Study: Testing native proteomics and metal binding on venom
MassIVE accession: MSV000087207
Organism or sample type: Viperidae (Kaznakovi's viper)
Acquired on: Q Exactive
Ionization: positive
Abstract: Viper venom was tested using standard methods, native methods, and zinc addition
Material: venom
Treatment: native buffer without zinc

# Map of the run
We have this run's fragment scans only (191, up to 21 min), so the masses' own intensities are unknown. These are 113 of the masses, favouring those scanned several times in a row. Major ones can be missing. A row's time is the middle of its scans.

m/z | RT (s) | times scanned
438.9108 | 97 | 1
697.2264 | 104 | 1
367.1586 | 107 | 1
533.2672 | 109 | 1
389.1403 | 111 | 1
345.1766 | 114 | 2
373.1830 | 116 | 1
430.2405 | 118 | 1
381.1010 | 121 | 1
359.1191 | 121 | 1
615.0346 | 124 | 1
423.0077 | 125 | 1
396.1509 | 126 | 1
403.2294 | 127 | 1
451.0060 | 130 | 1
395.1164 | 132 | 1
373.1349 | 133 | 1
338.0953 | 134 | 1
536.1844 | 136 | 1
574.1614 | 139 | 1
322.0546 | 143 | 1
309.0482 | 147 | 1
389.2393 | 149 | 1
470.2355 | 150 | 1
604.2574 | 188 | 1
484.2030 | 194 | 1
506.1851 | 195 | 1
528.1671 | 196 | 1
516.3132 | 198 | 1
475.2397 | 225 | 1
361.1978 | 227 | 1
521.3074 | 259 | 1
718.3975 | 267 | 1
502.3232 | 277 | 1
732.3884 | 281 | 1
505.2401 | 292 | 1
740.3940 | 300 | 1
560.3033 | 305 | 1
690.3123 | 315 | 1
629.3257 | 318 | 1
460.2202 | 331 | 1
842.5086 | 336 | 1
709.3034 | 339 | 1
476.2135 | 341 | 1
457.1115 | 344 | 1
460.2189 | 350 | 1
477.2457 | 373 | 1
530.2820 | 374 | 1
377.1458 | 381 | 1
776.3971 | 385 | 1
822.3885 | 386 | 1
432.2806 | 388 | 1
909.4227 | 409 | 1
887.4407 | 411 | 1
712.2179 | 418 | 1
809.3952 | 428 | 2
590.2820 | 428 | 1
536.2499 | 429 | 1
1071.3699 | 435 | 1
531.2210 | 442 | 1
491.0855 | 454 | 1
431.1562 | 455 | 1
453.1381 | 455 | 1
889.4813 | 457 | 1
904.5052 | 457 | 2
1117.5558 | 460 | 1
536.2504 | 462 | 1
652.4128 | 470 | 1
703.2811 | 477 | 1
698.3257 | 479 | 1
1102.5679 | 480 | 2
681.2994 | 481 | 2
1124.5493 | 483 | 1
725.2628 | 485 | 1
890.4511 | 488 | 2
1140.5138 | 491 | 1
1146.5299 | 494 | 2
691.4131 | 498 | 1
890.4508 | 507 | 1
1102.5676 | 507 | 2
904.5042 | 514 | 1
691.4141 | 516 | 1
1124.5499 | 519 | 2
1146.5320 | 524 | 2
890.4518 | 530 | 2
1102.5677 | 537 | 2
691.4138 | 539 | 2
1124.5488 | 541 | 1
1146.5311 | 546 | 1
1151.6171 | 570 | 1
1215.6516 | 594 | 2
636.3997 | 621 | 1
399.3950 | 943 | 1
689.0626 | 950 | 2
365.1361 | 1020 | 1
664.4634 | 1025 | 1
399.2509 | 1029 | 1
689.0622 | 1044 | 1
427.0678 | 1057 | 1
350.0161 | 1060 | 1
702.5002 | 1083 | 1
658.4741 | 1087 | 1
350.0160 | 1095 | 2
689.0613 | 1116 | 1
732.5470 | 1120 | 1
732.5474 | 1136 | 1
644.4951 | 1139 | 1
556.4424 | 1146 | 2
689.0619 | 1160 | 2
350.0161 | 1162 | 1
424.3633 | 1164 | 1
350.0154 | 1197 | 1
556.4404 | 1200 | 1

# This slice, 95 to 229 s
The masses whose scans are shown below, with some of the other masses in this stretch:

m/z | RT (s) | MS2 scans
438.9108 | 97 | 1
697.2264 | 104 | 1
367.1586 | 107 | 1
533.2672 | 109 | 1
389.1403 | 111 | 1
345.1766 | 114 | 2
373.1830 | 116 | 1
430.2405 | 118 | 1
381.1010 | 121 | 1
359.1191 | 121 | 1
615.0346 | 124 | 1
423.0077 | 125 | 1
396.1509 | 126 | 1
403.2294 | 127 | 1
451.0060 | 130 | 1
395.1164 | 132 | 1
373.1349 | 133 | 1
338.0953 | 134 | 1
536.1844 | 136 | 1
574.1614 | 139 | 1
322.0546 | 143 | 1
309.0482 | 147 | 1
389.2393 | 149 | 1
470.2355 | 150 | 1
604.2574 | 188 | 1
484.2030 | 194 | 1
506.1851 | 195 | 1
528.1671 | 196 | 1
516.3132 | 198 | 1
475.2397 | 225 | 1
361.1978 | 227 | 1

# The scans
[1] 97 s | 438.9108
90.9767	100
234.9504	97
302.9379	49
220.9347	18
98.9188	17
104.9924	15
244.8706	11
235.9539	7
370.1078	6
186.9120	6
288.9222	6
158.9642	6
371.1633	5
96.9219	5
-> Reads as inorganic or metal-containing ion. (p = 0.80)

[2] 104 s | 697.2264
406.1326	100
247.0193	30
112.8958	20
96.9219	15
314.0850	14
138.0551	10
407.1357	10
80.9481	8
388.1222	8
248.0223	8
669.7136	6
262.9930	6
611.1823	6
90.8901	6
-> Ion C25H42N2NaO19+, likely [M+Na]+ of C25H42N2O19; structure open. (p = 0.79).
Chance of each structure for C25H42N2O19 [M+Na]+: 0.05 CC(=O)NC(C=O)C(O)C(OC1OC(COC2(C(=O)O)CC(O)C(NC(C)=O)C(C(O)C(O)CO)O2)C(O)C(O)C1O)C(O)CO | 0.05 beta-Galp-(1->3)-[beta-Neup5Ac-(2->6)]-GalpNAc, CC(=O)NC1C(O)CC(OCC2OC(O)C(NC(C)=O)C(OC3OC(CO)C(O)C(O)C3O)C2O)(C(=O)O)OC1C(O)C(O)CO | 0.05 CC(=O)NC1C(O)CC(OCC2OC(OC3C(O)C(CO)OC(O)C3NC(C)=O)C(O)C(O)C2O)(C(=O)O)OC1C(O)C(O)CO | 0.04 CC(=O)NC1C(O)OC(COC2(C(=O)O)CC(O)C(NC(C)=O)C(C(O)C(O)CO)O2)C(OC2OC(CO)C(O)C(O)C2O)C1O | 0.03 3'-SLN, CC(=O)NC1C(O)OC(CO)C(OC2OC(CO)C(O)C(OC3(C(=O)O)CC(O)C(NC(C)=O)C(C(O)C(O)CO)O3)C2O)C1O | 0.78 not listed
Annotated peaks: 138.0551 = C7H8NO2+

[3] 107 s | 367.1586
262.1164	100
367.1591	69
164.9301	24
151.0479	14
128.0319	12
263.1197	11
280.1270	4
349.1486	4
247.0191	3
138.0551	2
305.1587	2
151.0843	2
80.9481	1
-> Ion C14H24N4NaO6+, likely [M+Na]+ of C14H24N4O6; structure open. (p = 0.93).
Chance of each structure for C14H24N4O6 [M+Na]+: 0.44 NCCCCC(NC(=O)C1CCC(=O)N1)C(=O)NC(CO)C(=O)O | 0.56 not listed
Annotated peaks: 128.0319 = C3H7NNaO3+ | 349.1486 = C14H22N4NaO5+ | 367.1591 = precursor

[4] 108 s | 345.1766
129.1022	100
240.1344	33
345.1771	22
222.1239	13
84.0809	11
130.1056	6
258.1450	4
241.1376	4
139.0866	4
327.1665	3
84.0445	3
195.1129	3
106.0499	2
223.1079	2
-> Ion C14H25N4O6+, likely [M+H]+ of C14H24N4O6; structure open. (p = 0.89). Class: Polypeptides.
Chance of each structure: 0.45 NCCCCC(NC(=O)C1CCC(=O)N1)C(=O)NC(CO)C(=O)O as [M+H]+ | 0.24 Glu-Lys-Ser, NCCCCC(NC(=O)C(N)CCC(=O)O)C(=O)NC(CO)C(=O)O as [M+H-H2O]+ | 0.31 not listed
Annotated peaks: 84.0809 = C5H10N+ | 129.1022 = C6H13N2O+ | 222.1239 = C11H16N3O2+ | 240.1344 = C11H18N3O3+ | 258.1450 = C11H20N3O4+ | 345.1771 = precursor

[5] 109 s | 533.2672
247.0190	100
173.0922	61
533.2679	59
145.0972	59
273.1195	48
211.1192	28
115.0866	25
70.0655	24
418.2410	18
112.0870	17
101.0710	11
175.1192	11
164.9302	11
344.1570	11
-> Low-mass fragments fit 115.0866 C5H11N2O+, 101.0710 C4H9N2O+, 70.0655 C4H8N+.

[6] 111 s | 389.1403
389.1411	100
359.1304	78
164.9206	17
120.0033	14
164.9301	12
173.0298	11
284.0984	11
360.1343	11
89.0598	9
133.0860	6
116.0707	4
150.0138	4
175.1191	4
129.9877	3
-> Comes out with scan 3, and together they fit one molecule, C14H24N4O6, as [M+Na]+ there and [M+2Na-H]+ here. From this scan alone: Losses from the precursor: CH2O to 359.1304. Low-mass fragments fit 89.0598 C4H9O2+.

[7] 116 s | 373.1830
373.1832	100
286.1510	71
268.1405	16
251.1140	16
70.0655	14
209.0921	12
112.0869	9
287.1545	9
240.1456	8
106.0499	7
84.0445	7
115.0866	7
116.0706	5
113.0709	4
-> Ion C14H25N6O6+, likely [M+H]+ of C14H24N6O6; structure open. (p = 0.98).
Annotated peaks: 70.0655 = C4H8N+ | 84.0445 = C4H6NO+ | 106.0499 = C3H8NO3+ | 112.0869 = C5H10N3+ | 113.0709 = C5H9N2O+ | 115.0866 = C5H11N2O+ | 116.0706 = C5H10NO2+ | 209.0921 = C10H13N2O3+ | 251.1140 = C11H15N4O3+ | 268.1405 = C11H18N5O3+ | 286.1510 = C11H20N5O4+ | 373.1832 = precursor

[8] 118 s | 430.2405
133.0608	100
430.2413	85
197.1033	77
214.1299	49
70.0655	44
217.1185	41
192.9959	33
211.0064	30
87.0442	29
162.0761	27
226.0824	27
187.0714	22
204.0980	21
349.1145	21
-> Low-mass fragments fit 87.0442 C4H7O2+, 70.0655 C4H8N+.

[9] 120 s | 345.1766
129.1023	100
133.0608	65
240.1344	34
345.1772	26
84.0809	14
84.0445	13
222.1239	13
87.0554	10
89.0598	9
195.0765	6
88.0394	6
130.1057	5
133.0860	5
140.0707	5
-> Ion C14H25N4O6+, likely [M+H]+ of C14H24N4O6; structure open. (p = 0.85).
Chance of each structure: 0.45 NCCCCC(NC(=O)C1CCC(=O)N1)C(=O)NC(CO)C(=O)O as [M+H]+ | 0.24 Glu-Lys-Ser, NCCCCC(NC(=O)C(N)CCC(=O)O)C(=O)NC(CO)C(=O)O as [M+H-H2O]+ | 0.31 not listed
Annotated peaks: 84.0445 = C4H6NO+ | 84.0809 = C5H10N+ | 87.0554 = C3H7N2O+ | 88.0394 = C3H6NO2+ | 89.0598 = C4H9O2+ | 129.1023 = C6H13N2O+ | 133.0608 = C4H9N2O3+ | 133.0860 = C6H13O3+ | 140.0707 = C7H10NO2+ | 195.0765 = C9H11N2O3+ | 222.1239 = C11H16N3O2+ | 240.1344 = C11H18N3O3+ | 345.1772 = precursor

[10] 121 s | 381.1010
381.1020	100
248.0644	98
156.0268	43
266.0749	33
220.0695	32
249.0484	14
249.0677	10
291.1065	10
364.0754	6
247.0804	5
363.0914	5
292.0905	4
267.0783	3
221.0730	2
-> Ion C13H18N4NaO8+, likely [M+Na]+ of C13H18N4O8; structure open. Another ion of the same compound would help confirm this. (p = 0.93).
Annotated peaks: 363.0914 = C13H16N4NaO7+ | 364.0754 = C13H15N3NaO8+ | 381.1020 = precursor

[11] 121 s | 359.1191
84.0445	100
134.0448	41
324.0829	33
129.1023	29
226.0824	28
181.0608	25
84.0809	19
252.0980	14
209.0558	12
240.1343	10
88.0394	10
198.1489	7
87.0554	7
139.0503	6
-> Appears at about the same time as scan 10, and the two masses fit one molecule, C13H18N4O8, as [M+Na]+ there and [M+H]+ here. So this ion is probably C13H19N4O8+.
Chance of each structure for C13H18N4O8 [M+H]+: 0.21 NC(=O)CC(NC(=O)C1CCC(=O)N1)C(=O)NC(CC(=O)O)C(=O)O (in silico) | 0.79 not listed
Annotated peaks: 84.0445 = C4H6NO+ | 84.0809 = C5H10N+ | 87.0554 = C3H7N2O+ | 88.0394 = C3H6NO2+ | 129.1023 = C6H13N2O+ | 134.0448 = C4H8NO4+ | 139.0503 = C6H7N2O2+ | 181.0608 = C8H9N2O3+ | 209.0558 = C9H9N2O4+ | 226.0824 = C9H12N3O4+ | 240.1343 = C11H18N3O3+ | 252.0980 = C11H14N3O4+ | 324.0829 = C13H14N3O7+

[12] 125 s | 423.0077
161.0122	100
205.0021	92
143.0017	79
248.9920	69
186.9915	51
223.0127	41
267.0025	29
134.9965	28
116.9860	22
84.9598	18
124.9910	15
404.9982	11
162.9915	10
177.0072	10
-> Reads as metal adduct ion. (p = 0.62)

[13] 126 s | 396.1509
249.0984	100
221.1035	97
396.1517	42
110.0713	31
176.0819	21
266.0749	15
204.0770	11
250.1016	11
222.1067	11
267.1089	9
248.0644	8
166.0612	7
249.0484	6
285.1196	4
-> Composition C16H22N5O7+; not identified further. (p = 1.00).
Chance of each structure: 0.14 NC(CCC(=O)O)C(=O)NC(Cc1cnc[nH]1)C(=O)NC(CCC(=O)O)C(=O)O as [M+H-H2O]+ | 0.04 O=C(O)CCC(NC(=O)C(Cc1cnc[nH]1)NC(=O)C1CCC(=O)N1)C(=O)O as [M+H]+ (in silico) | 0.82 not listed
Annotated peaks: 110.0713 = C5H8N3+ | 166.0612 = C7H8N3O2+ | 176.0819 = C9H10N3O+ | 204.0770 = C10H10N3O2+ | 267.1089 = C11H15N4O4+ | 285.1196 = C11H17N4O5+ | 396.1517 = precursor

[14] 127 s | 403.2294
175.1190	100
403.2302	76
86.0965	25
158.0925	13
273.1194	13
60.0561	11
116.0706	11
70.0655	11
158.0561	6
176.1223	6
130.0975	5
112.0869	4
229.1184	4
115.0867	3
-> Tentatively Asp-Ile-Arg, CCC(C)C(NC(=O)C(N)CC(=O)O)C(=O)NC(CCCN=C(N)N)C(=O)O or a related isomer (C16H30N6O6, [M+H]+). (p = 0.51). Class: Polypeptides.
Annotated peaks: 70.0655 = C4H8N+ | 86.0965 = C5H12N+ | 112.0869 = C5H10N3+ | 116.0706 = C5H10NO2+ | 130.0975 = C5H12N3O+ | 158.0561 = C5H8N3O3+ | 158.0925 = C6H12N3O2+ | 175.1190 = C6H15N4O2+ | 273.1194 = C10H17N4O5+ | 403.2302 = precursor

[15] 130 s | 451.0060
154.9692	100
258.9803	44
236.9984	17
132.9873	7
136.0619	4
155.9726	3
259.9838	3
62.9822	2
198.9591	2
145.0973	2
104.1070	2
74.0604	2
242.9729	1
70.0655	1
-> Reads as inorganic or metal-containing ion. (p = 0.80)

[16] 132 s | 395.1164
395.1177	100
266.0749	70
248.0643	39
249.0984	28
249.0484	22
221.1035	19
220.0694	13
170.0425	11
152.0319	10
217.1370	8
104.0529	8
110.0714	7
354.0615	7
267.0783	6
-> Ion C14H20N4NaO8+, likely [M+Na]+ of C14H20N4O8; structure open. Another ion of the same compound would help confirm this. (p = 0.81).
Annotated peaks: 110.0714 = C5H8N3+ | 266.0749 = C9H13N3NaO5+ | 395.1177 = precursor

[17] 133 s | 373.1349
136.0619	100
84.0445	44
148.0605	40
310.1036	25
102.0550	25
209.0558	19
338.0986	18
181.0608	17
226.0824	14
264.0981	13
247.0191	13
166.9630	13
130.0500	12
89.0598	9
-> Elutes with scan 16, and together they fit one molecule, C14H20N4O8, as [M+Na]+ there and [M+H]+ here. The ion is then C14H21N4O8+.
Chance of each structure for C14H20N4O8 [M+H]+: 0.16 NC(=O)CC(NC(=O)C1CCC(=O)N1)C(=O)NC(CCC(=O)O)C(=O)O (in silico) | 0.84 not listed
Annotated peaks: 84.0445 = C4H6NO+ | 89.0598 = C4H9O2+ | 102.0550 = C4H8NO2+ | 130.0500 = C5H8NO3+ | 136.0619 = C4H10NO4+ | 148.0605 = C5H10NO4+ | 181.0608 = C8H9N2O3+ | 209.0558 = C9H9N2O4+ | 226.0824 = C9H12N3O4+ | 264.0981 = C12H14N3O4+ | 310.1036 = C13H16N3O6+ | 338.0986 = C14H16N3O7+

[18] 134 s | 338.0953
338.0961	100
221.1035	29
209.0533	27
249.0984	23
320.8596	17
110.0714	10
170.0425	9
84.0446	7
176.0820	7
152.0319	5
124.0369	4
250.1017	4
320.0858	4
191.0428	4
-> Tentative formulas, best first: C14H16N3O7+, score 0.11. Losses from the precursor: H2O to 320.0858, C5H7NO3 to 209.0533.

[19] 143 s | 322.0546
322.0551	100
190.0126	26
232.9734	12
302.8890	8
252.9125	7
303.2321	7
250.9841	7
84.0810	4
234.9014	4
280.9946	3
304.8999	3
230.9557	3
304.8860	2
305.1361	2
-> Losses from the precursor: C5H8O4 to 190.0126. Low-mass fragments fit 84.0810 C5H10N+.

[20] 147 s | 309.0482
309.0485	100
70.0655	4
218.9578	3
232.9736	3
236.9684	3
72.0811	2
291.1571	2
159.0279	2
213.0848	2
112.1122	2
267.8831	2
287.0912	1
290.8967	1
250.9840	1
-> Low-mass fragments fit 72.0811 C4H10N+, 70.0655 C4H8N+.

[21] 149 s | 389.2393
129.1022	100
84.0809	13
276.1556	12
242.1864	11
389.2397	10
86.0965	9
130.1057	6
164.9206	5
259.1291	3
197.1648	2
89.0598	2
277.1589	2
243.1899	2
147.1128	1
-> Level 4: C17H32N4O6 | [M+H]+.
Annotated peaks: 84.0809 = C5H10N+ | 86.0965 = C5H12N+ | 129.1022 = C6H13N2O+ | 242.1864 = C12H24N3O2+ | 276.1556 = C11H22N3O5+ | 389.2397 = precursor

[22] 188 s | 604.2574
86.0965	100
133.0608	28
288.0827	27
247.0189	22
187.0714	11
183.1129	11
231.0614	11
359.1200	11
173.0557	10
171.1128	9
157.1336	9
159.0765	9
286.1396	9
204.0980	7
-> Tentative formulas, best first: C22H42N3O16+, score 0.09. Low-mass fragments fit 86.0965 C5H12N+.

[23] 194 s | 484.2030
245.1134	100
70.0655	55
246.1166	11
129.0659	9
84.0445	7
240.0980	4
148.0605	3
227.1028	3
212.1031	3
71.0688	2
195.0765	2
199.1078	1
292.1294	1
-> Composition C20H30N5O9+; not identified further. (p = 1.00). Class: Polypeptides.
Annotated peaks: 70.0655 = C4H8N+ | 84.0445 = C4H6NO+ | 129.0659 = C5H9N2O2+ | 240.0980 = C10H14N3O4+ | 245.1134 = C10H17N2O5+

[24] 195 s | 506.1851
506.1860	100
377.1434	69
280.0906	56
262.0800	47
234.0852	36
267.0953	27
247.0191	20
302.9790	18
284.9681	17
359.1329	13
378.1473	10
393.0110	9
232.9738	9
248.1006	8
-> Ion C20H29N5NaO9+, likely [M+Na]+ of C20H29N5O9; structure open. Another ion of the same compound would help confirm this. (p = 0.93).
Annotated peaks: 377.1434 = C15H22N4NaO6+ | 506.1860 = precursor

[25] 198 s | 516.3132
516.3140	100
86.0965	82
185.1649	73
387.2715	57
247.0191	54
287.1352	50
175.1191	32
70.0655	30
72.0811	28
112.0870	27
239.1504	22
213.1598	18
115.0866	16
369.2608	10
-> Losses from the precursor: C5H7NO3 to 387.2715. Low-mass fragments fit 115.0866 C5H11N2O+, 86.0965 C5H12N+, 72.0811 C4H10N+, 70.0655 C4H8N+.

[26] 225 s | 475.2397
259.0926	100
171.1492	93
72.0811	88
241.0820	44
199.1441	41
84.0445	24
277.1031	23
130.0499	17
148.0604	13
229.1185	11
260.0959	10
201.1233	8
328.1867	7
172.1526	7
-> Ion C20H35N4O9+, likely [M+H]+ of C20H34N4O9; structure open. (p = 1.00). Class: Polypeptides.
Chance of each structure for C20H34N4O9 [M+H]+: 0.20 CC(C)C(N)C(=O)NC(C(=O)NC(CCC(=O)O)C(=O)NC(CCC(=O)O)C(=O)O)C(C)C (in silico) | 0.80 not listed
Annotated peaks: 72.0811 = C4H10N+ | 84.0445 = C4H6NO+ | 130.0499 = C5H8NO3+ | 148.0604 = C5H10NO4+ | 171.1492 = C9H19N2O+ | 199.1441 = C10H19N2O2+ | 201.1233 = C9H17N2O3+ | 229.1185 = C10H17N2O4+ | 241.0820 = C10H13N2O5+ | 259.0926 = C10H15N2O6+ | 277.1031 = C10H17N2O7+ | 328.1867 = C15H26N3O5+

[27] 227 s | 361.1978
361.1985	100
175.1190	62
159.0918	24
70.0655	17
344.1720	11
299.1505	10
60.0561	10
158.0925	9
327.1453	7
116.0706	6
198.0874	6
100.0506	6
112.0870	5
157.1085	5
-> Ion C17H25N6O3+, likely [M+H]+ of C17H24N6O3; structure open. (p = 0.98). Class: Carboxylic acids and derivatives.
Chance of each structure for C17H24N6O3 [M+H]+: 0.23 N=C(N)NCCCC(N)C(=O)NC(Cc1c[nH]c2ccccc12)C(=O)O | 0.16 tryptophylarginine, NC(N)=NCCCC(NC(=O)C(N)Cc1c[nH]c2ccccc12)C(=O)O | 0.09 NC(N)=NCCCC(N)C(=O)OC(=O)C(N)Cc1c[nH]c2ccccc12 | 0.52 not listed
Annotated peaks: 70.0655 = C4H8N+ | 100.0506 = C3H6N3O+ | 112.0870 = C5H10N3+ | 116.0706 = C5H10NO2+ | 157.1085 = C6H13N4O+ | 158.0925 = C6H12N3O2+ | 159.0918 = C10H11N2+ | 175.1190 = C6H15N4O2+ | 198.0874 = C8H12N3O3+ | 299.1505 = C16H19N4O2+ | 344.1720 = C17H22N5O3+ | 361.1985 = precursor

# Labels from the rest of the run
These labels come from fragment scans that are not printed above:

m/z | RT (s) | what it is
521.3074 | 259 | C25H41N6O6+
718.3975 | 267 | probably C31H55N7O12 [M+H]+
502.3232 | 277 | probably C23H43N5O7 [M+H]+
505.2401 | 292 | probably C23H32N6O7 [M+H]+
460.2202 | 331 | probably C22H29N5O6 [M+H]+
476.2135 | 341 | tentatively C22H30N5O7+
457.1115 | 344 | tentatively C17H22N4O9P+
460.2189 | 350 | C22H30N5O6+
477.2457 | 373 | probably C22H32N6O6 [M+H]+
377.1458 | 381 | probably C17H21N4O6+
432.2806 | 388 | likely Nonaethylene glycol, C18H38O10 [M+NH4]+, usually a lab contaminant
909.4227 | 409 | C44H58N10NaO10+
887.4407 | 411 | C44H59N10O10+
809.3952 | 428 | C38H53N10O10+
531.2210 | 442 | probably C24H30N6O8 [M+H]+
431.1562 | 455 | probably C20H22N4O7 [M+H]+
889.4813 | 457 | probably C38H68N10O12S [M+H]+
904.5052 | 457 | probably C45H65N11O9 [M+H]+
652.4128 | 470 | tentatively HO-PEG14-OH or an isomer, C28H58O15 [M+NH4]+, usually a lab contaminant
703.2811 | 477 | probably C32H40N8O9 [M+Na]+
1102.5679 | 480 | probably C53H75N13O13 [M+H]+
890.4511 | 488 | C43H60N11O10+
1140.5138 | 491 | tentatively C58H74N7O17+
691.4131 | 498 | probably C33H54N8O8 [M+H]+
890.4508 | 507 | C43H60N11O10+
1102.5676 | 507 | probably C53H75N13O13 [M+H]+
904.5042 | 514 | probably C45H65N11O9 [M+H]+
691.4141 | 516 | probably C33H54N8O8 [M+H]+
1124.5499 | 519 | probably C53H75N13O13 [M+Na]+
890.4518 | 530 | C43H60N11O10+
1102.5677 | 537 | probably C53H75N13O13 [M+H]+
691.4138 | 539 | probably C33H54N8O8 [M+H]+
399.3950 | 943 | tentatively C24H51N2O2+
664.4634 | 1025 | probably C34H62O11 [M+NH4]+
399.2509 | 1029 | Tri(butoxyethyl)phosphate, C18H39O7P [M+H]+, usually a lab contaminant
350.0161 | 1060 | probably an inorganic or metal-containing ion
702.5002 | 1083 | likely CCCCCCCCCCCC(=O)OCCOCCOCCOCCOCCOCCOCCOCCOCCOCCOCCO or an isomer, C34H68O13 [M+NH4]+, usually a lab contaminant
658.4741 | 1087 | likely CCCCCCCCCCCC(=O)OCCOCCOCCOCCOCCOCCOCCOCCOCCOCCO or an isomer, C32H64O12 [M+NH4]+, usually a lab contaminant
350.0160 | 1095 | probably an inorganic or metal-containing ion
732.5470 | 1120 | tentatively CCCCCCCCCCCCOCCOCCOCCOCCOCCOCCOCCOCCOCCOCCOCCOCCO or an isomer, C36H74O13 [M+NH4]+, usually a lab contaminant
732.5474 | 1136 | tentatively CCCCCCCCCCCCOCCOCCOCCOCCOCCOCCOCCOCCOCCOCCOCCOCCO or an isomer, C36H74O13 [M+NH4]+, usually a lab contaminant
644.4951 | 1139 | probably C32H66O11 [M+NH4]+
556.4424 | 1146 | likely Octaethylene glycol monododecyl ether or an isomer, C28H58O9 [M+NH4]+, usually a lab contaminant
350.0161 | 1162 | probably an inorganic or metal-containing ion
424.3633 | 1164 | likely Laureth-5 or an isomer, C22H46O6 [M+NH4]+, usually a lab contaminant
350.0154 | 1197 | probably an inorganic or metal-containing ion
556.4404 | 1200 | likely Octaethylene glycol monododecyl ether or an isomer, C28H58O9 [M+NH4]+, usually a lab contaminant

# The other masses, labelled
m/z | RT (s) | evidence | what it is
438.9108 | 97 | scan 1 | probably an inorganic or metal-containing ion
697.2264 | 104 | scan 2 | probably C25H42N2O19 [M+Na]+
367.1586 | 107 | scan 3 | probably C14H24N4O6 [M+Na]+
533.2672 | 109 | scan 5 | unlabelled
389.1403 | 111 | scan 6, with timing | probably [M+2Na-H]+ of the molecule that gives 345.1766 (C14H24N4O6)
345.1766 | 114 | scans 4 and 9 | probably C14H24N4O6 [M+H]+
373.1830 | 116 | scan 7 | probably C14H24N6O6 [M+H]+
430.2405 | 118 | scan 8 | unlabelled
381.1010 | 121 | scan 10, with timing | probably [M+Na]+ of the molecule that gives 359.1191 (C13H18N4O8)
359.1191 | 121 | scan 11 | probably C13H18N4O8 [M+H]+
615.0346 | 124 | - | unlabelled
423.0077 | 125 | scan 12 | probably a metal adduct ion
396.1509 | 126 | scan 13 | C16H22N5O7+
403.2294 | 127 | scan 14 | tentatively Asp-Ile-Arg or an isomer, C16H30N6O6 [M+H]+
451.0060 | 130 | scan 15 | probably an inorganic or metal-containing ion
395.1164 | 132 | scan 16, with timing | probably [M+Na]+ of the molecule that gives 373.1349 (C14H20N4O8)
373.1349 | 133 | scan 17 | probably C14H20N4O8 [M+H]+
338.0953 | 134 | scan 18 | unlabelled
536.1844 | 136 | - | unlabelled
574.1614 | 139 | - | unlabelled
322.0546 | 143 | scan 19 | unlabelled
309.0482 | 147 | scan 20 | unlabelled
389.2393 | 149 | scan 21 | probably C17H32N4O6 [M+H]+
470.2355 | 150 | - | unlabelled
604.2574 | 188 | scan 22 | unlabelled
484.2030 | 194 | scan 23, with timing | probably [M+H]+ of the molecule that gives 506.1851 (C20H29N5O9)
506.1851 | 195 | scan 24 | probably C20H29N5O9 [M+Na]+
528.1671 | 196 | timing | probably [M+2Na-H]+ of the molecule that gives 506.1851 (C20H29N5O9)
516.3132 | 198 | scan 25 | unlabelled
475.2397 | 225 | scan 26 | probably C20H34N4O9 [M+H]+
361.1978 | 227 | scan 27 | probably C17H24N6O3 [M+H]+
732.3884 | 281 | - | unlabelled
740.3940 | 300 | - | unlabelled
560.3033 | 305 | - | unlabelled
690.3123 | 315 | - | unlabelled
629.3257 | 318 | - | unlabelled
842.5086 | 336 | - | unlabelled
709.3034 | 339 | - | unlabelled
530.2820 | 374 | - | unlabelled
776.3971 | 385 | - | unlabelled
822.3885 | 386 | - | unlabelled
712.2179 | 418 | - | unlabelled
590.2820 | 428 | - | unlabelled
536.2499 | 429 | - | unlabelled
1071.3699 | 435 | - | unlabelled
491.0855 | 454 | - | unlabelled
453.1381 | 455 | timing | probably [M+Na]+ of the molecule that gives 431.1562 (C20H22N4O7)
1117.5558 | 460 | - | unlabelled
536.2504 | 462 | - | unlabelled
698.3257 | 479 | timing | probably [M+NH4]+ of the molecule that gives 703.2811 (C32H40N8O9)
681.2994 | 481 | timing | probably [M+H]+ of the molecule that gives 703.2811 (C32H40N8O9)
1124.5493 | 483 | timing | probably [M+Na]+ of the molecule that gives 1102.5679 (C53H75N13O13)
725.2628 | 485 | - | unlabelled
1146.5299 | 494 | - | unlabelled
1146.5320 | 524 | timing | probably [M+2Na-H]+ of the molecule that gives 1124.5499 (C53H75N13O13)
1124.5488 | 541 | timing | probably [M+Na]+ of the molecule that gives 1102.5677 (C53H75N13O13)
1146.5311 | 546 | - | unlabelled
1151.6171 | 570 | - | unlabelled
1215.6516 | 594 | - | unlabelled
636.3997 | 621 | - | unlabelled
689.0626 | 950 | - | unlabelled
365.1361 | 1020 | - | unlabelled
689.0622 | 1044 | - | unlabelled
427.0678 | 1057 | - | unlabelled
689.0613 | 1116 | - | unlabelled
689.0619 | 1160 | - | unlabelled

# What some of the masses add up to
- At 114 s, 2 masses probably come from one molecule, C14H24N4O6: 345.1766 [M+H]+ and 389.1403 [M+2Na-H]+.
- At 121 s, 2 masses probably come from one molecule, C13H18N4O8: 359.1191 [M+H]+ and 381.1010 [M+Na]+.
- At 133 s, 2 masses probably come from one molecule, C14H20N4O8: 373.1349 [M+H]+ and 395.1164 [M+Na]+.
- At 195 s, 3 masses probably come from one molecule, C20H29N5O9: 506.1851 [M+Na]+, 484.2030 [M+H]+ and 528.1671 [M+2Na-H]+.
- At 455 s, 2 masses probably come from one molecule, C20H22N4O7: 431.1562 [M+H]+ and 453.1381 [M+Na]+.
- At 477 s, 3 masses probably come from one molecule, C32H40N8O9: 703.2811 [M+Na]+, 681.2994 [M+H]+ and 698.3257 [M+NH4]+.
- At 480 s, 2 masses probably come from one molecule, C53H75N13O13: 1102.5679 [M+H]+ and 1124.5493 [M+Na]+.
- At 519 s, 2 masses probably come from one molecule, C53H75N13O13: 1124.5499 [M+Na]+ and 1146.5320 [M+2Na-H]+.
- At 537 s, 2 masses probably come from one molecule, C53H75N13O13: 1102.5677 [M+H]+ and 1124.5488 [M+Na]+.